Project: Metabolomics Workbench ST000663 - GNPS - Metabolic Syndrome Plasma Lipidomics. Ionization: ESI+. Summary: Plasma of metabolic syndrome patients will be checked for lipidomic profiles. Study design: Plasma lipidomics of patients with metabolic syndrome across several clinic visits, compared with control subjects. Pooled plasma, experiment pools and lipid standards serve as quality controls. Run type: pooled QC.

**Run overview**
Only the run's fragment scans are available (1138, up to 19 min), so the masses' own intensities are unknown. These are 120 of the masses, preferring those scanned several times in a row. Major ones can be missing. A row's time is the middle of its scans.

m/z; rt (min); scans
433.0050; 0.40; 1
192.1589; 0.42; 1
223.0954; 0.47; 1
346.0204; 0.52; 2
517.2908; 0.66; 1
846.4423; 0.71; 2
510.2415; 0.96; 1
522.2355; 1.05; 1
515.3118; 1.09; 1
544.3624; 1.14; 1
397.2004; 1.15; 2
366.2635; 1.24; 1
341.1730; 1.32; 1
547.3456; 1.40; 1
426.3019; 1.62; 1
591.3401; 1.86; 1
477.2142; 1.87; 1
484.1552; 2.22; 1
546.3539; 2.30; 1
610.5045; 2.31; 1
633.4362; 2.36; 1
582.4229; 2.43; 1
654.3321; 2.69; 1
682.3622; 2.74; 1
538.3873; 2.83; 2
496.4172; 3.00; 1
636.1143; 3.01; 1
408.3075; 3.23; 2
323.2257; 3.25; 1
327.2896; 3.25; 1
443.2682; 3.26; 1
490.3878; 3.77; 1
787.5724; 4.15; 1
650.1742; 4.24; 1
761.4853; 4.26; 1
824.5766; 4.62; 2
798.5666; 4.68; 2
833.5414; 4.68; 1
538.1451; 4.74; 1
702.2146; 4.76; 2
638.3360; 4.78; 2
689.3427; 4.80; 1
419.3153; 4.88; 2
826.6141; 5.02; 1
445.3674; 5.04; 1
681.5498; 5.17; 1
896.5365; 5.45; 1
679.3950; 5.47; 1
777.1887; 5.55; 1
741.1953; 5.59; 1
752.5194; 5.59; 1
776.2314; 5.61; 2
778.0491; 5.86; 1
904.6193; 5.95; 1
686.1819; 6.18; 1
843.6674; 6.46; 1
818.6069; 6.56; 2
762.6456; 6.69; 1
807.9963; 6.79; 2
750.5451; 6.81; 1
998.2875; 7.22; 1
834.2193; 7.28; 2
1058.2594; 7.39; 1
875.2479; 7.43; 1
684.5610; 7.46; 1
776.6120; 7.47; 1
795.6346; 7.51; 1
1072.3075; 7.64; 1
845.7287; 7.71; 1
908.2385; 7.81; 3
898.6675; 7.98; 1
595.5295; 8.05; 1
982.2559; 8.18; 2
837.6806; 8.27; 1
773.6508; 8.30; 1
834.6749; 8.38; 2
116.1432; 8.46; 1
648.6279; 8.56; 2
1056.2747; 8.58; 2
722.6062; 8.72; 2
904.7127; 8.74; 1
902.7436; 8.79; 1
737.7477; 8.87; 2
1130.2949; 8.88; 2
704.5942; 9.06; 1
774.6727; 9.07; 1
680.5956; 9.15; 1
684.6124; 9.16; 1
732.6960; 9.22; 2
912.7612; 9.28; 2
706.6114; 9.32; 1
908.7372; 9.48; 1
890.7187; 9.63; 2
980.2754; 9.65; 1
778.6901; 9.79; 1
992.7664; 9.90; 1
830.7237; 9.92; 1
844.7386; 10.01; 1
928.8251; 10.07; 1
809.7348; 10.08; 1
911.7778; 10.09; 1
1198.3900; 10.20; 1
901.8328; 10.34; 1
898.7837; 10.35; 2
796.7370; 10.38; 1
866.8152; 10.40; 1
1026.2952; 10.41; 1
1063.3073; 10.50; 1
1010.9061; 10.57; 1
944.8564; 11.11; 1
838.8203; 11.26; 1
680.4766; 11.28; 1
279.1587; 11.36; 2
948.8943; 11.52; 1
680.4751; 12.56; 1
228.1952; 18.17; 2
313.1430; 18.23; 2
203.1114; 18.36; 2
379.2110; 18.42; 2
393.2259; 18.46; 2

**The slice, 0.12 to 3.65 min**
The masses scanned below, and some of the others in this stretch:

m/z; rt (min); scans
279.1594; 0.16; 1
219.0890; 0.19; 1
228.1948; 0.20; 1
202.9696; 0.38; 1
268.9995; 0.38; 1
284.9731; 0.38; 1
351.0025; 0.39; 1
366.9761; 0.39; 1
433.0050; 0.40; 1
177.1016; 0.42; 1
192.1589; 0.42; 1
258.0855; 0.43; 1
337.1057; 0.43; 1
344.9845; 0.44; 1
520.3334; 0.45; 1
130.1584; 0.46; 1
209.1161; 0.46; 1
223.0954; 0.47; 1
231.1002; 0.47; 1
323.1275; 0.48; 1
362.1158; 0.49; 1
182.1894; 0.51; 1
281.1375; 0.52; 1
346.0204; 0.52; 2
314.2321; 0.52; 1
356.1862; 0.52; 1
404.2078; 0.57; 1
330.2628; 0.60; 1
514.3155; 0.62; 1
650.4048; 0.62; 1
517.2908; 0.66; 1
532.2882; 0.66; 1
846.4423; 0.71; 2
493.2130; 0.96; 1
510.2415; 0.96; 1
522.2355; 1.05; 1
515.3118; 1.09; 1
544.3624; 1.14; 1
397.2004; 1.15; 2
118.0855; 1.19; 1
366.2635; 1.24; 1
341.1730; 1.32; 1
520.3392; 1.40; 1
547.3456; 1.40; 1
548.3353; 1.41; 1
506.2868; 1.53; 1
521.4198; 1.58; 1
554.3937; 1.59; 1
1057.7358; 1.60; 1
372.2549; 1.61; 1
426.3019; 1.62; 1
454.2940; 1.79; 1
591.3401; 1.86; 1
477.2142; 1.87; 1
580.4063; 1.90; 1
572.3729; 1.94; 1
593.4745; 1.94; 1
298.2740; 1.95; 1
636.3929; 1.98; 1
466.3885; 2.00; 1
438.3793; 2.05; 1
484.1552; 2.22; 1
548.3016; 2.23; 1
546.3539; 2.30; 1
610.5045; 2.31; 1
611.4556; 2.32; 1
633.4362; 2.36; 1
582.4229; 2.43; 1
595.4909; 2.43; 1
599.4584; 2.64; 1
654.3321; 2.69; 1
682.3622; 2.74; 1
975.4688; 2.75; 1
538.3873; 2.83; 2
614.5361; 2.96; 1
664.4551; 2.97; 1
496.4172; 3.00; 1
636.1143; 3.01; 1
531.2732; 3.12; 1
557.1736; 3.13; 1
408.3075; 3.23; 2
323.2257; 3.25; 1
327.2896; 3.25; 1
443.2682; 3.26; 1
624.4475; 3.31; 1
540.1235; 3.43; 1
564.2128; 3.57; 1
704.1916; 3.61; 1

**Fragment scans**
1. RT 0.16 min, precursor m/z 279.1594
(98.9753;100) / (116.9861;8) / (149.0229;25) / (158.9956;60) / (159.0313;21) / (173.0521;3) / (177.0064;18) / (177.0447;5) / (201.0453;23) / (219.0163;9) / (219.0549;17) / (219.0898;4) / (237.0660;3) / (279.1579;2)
Probably not a sample metabolite as such: calcium adduct ion, CaC10H27N2O4+. Estimated probability 0.73.

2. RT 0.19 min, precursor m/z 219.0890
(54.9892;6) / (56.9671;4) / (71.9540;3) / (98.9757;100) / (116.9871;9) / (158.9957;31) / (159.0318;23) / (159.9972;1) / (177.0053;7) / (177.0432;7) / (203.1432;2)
Reads as metal adduct ion. Estimated probability 0.71.

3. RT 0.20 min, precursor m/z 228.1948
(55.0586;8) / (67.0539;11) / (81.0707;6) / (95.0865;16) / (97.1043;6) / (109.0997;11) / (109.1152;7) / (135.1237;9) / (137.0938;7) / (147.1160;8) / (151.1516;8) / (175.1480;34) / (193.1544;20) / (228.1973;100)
Fragments with one fitting formula: 81.0707 C6H9+, 67.0539 C5H7+. No confident formula. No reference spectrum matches.

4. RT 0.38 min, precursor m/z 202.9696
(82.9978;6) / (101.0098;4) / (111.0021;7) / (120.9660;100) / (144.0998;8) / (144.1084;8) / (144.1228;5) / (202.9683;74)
Probably not a sample metabolite as such: salt cluster ion, C4H6O4Na2K+. Estimated probability 0.97.

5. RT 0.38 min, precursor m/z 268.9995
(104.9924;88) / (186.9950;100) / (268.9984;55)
Probably not a sample metabolite as such: salt cluster ion, C6H9O6Na4+. Estimated probability 0.97.

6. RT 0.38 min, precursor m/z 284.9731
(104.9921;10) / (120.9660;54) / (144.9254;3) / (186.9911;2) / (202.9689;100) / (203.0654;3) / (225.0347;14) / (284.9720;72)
Reads as inorganic or metal-containing ion. Estimated probability 0.80.

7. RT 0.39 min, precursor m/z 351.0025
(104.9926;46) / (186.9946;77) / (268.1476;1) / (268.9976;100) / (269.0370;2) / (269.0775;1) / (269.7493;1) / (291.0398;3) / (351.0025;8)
Probably not a sample metabolite as such: salt cluster ion, C8H12O8Na5+. Estimated probability 0.88.

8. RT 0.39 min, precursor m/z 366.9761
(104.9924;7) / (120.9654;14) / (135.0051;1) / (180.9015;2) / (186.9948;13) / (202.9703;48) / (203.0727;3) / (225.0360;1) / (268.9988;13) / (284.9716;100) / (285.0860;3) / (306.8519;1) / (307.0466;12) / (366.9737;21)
Reads as inorganic or metal-containing ion. Estimated probability 0.80.

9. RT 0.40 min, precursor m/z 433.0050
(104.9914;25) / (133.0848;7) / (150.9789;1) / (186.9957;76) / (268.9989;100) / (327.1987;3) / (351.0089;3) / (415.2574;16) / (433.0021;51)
Probably not a sample metabolite as such: salt cluster ion, C10H15O10Na6+. Estimated probability 0.83.

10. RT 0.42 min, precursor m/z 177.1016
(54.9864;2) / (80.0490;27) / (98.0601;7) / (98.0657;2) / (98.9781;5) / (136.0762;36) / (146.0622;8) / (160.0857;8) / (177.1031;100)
Tentative composition C10H13N2O+. Estimated probability 0.66.
Annotated peaks:
- 177.1031 C10H13N2O+ (precursor)
- 136.0762 C8H10NO+ loss of C2H3N
- 98.0601 C5H8NO+ loss of C5H5N
- 80.0490 C5H6N+ loss of C5H7NO

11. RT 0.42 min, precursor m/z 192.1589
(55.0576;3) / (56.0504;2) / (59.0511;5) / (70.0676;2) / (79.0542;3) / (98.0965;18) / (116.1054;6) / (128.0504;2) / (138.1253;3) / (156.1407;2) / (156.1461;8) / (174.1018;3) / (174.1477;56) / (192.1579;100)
[M+H]+ of C9H21NO3; best candidate, uncertain: Triisopropanolamine, CC(O)CN(CC(C)O)CC(C)O. This spectrum alone may not be enough to confirm it. Estimated probability 0.56.
Annotated peaks:
- 192.1579 C9H22NO3+ (precursor)
- 174.1477 C9H20NO2+ loss of H2O
- 98.0965 C6H12N+
- 79.0542 C6H7+
Ranked candidates for C9H21NO3 [M+H]+:
- Triisopropanolamine, CC(O)CN(CC(C)O)CC(C)O: 0.56
- something else: 0.44

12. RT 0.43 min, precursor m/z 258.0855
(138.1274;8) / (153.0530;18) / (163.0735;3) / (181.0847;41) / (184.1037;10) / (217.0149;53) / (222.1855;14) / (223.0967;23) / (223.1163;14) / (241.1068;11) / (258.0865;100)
Tentative composition C9H18NNaO4P+. This ion alone may not settle the call.

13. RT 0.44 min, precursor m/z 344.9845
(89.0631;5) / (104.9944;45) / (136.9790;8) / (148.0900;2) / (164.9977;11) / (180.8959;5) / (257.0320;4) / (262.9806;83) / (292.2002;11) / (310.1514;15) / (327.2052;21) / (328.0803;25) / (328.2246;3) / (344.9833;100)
Reads as inorganic or metal-containing ion. This scan alone may not settle the call. Estimated probability 0.78.

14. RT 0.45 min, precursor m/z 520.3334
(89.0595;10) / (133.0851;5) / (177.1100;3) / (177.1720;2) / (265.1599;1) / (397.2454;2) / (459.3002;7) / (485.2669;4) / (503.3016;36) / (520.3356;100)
The ion is C22H50NO12+. This scan alone may not settle the call.

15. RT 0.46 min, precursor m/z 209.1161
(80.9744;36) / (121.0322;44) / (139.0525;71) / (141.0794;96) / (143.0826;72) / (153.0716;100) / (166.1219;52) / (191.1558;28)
Tentative composition C12H17O3+. This scan alone may not settle the call.

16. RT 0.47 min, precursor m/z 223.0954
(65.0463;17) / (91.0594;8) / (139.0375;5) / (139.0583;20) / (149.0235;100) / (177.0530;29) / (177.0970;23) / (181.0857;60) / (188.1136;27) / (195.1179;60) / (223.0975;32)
[M+H]+ of C12H14O4; best candidate, uncertain: Diethyl phthalate, CCOC(=O)c1ccccc1C(=O)OCC.

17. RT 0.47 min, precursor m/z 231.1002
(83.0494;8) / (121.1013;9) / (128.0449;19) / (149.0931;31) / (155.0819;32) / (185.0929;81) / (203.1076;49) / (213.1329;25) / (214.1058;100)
Fragments with one fitting formula: 121.1013 C9H13+, 83.0494 C5H7O+. No confident formula. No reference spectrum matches.

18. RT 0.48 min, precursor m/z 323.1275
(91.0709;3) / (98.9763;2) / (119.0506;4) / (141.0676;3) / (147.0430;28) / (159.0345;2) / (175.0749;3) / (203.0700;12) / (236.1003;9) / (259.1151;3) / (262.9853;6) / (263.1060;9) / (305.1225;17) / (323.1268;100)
Ion C20H19O4+, likely [M+H]+ of C20H18O4; structure open. This scan alone may not settle the call. Estimated probability 0.73.
Annotated peaks:
- 323.1268 C20H19O4+ (precursor)
- 263.1060 C18H15O2+ loss of C2H4O2
- 203.0700 C12H11O3+
- 175.0749 C11H11O2+
- 147.0430 C9H7O2+

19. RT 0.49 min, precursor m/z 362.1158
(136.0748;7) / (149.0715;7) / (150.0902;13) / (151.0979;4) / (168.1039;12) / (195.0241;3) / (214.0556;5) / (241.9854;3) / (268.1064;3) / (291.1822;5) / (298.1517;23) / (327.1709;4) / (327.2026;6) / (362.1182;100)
Tentative composition C17H20N3O4S+. This scan alone may not settle the call.

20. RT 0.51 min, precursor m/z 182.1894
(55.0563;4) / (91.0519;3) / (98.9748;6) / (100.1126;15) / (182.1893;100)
The ion is C12H24N+. Estimated probability 0.92.
Annotated peaks:
- 182.1893 C12H24N+ (precursor)
- 100.1126 C6H14N+ loss of C6H10

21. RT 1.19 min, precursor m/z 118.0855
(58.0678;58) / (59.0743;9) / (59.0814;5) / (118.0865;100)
Tentative composition C5H12NO2+.

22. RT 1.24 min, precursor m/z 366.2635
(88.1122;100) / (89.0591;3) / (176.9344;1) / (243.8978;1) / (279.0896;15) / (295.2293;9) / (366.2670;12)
Fragments with one fitting formula: 88.1122 C5H14N+. Tentative formulas, best first: C21H36NO4+ 0.70. Top candidate: [M+H]+ of C21H35NO4. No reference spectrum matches.

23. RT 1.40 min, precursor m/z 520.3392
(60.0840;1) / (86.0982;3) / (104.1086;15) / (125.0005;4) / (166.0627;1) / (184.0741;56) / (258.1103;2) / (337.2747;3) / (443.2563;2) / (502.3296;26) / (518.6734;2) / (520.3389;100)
[M+H]+ of LPC 18:2, C26H50NO7P; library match, given at the level the spectrum supports.
Annotated peaks:
- 520.3389 C26H51NO7P+ (precursor)
- 502.3296 C26H49NO6P+ loss of H2O
- 443.2563 C23H40O6P+
- 337.2747 C21H37O3+
- 258.1103 C8H21NO6P+
- 184.0741 C5H15NO4P+
- 125.0005 C2H6O4P+

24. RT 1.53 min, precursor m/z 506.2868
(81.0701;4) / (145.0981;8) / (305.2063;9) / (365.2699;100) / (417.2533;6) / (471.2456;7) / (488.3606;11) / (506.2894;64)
Tentative composition C24H45NO8P+. Estimated probability 0.68.
Annotated peaks:
- 506.2894 C24H45NO8P+ (precursor)
- 365.2699 C22H37O4+
- 81.0701 C6H9+

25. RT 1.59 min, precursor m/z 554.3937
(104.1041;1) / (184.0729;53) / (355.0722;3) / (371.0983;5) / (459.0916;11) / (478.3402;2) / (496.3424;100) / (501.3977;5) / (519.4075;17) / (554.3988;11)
Tentative formulas, best first: C33H52N3O4+ 0.08. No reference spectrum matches.

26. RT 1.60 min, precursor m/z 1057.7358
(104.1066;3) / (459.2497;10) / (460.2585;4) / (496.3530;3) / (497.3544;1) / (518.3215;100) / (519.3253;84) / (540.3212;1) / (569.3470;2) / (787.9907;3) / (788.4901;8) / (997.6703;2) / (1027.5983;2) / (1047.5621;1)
Tentative composition C58H105O16+. This ion alone may not settle the call. Estimated probability 0.71.
Annotated peaks:
- 519.3253 C37H43O2+
- 518.3215 C30H46O7+•

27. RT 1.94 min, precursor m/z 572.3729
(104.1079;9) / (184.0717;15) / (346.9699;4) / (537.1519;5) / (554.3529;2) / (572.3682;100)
Level 3: LPC 22:4 | C30H54NO7P | [M+H]+. The chain is known only by its carbons and double bonds.

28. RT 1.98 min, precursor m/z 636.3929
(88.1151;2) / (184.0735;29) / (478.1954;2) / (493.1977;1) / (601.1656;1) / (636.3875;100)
Tentative formulas, best first: C31H58NO12+ 0.10. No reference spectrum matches.

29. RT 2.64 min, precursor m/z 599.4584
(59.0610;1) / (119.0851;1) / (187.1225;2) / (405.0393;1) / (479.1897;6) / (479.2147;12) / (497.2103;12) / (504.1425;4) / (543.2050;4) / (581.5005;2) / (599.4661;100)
Fragments with one fitting formula: 119.0851 C9H11+, 59.0610 C2H7N2+. No confident formula. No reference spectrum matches.

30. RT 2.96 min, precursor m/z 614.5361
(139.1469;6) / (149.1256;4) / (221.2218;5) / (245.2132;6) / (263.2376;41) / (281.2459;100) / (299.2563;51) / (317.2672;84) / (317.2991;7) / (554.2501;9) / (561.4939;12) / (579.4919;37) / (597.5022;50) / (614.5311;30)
The ion is C36H72NO6+. Estimated probability 0.95.
Annotated peaks:
- 614.5311 C36H72NO6+ (precursor)
- 317.2672 C18H37O4+
- 299.2563 C18H35O3+
- 281.2459 C18H33O2+
- 263.2376 C18H31O+

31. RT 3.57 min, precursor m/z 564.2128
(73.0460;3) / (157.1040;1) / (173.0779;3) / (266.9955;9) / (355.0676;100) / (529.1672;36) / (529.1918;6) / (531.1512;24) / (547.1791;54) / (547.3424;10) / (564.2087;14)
Reads as siloxane background ion. Estimated probability 0.95.

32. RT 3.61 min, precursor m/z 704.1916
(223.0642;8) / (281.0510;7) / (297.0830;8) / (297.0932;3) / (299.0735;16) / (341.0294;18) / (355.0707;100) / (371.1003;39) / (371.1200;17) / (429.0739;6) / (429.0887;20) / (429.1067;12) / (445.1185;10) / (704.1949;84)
Reads as siloxane background ion. Estimated probability 0.95.

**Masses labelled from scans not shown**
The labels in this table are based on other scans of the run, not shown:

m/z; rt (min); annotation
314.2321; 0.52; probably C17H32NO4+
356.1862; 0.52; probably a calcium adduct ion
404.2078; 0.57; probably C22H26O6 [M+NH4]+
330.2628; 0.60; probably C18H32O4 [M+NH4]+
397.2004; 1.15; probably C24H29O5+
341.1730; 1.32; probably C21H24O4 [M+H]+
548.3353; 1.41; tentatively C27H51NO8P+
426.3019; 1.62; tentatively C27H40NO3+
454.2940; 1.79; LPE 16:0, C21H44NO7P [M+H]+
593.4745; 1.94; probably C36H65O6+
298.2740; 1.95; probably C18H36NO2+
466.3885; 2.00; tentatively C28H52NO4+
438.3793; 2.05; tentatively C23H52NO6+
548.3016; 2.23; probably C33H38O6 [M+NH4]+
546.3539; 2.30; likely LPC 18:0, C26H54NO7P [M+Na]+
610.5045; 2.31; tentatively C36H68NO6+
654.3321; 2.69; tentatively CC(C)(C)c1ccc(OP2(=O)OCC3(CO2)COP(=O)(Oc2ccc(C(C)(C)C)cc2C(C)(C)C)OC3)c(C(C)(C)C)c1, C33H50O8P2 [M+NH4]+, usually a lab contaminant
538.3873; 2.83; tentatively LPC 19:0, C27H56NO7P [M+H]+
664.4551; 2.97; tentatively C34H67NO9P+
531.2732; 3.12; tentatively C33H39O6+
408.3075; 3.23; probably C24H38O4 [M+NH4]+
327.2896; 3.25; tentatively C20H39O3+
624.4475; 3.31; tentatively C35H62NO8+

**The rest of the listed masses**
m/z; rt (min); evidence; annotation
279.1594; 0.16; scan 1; probably a calcium adduct ion
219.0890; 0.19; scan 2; probably a metal adduct ion
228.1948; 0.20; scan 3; no label
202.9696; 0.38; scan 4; probably a salt cluster ion
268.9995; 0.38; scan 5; probably a salt cluster ion
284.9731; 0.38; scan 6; probably an inorganic or metal-containing ion
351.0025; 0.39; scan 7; probably a salt cluster ion
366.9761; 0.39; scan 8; probably an inorganic or metal-containing ion
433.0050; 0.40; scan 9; probably a salt cluster ion
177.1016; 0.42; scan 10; tentatively C10H13N2O+
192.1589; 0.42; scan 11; tentatively Triisopropanolamine, C9H21NO3 [M+H]+, usually a lab contaminant
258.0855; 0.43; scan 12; tentatively C9H18NNaO4P+
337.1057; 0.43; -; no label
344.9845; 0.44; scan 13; probably an inorganic or metal-containing ion
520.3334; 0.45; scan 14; probably C22H50NO12+
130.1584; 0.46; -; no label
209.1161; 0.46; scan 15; tentatively C12H17O3+
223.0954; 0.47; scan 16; tentatively Diethyl phthalate, C12H14O4 [M+H]+, usually a lab contaminant
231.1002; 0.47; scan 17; no label
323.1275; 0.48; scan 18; probably C20H18O4 [M+H]+
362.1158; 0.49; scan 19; tentatively C17H20N3O4S+
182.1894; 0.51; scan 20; C12H24N+
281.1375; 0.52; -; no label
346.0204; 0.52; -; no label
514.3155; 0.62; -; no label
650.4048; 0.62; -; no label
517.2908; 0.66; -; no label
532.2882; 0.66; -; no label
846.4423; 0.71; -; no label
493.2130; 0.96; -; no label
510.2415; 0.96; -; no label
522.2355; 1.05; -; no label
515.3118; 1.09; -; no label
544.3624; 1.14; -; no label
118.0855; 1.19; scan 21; tentatively C5H12NO2+
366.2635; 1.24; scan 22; no label
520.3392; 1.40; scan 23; putatively LPC 18:2, C26H50NO7P [M+H]+
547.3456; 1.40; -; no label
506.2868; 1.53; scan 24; tentatively C24H45NO8P+
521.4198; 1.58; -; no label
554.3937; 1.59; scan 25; no label
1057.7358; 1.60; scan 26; tentatively C58H105O16+
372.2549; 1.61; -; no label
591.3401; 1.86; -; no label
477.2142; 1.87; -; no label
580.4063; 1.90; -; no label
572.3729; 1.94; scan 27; LPC 22:4, C30H54NO7P [M+H]+
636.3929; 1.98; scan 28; no label
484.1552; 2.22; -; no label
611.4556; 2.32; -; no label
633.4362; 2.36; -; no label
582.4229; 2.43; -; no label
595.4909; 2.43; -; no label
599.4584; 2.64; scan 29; no label
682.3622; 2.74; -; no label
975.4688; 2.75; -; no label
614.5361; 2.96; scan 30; C36H72NO6+
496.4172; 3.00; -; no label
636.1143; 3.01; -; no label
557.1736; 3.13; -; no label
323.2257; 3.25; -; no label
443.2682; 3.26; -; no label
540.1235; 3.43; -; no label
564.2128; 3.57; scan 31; probably a siloxane background ion
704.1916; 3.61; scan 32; probably a siloxane background ion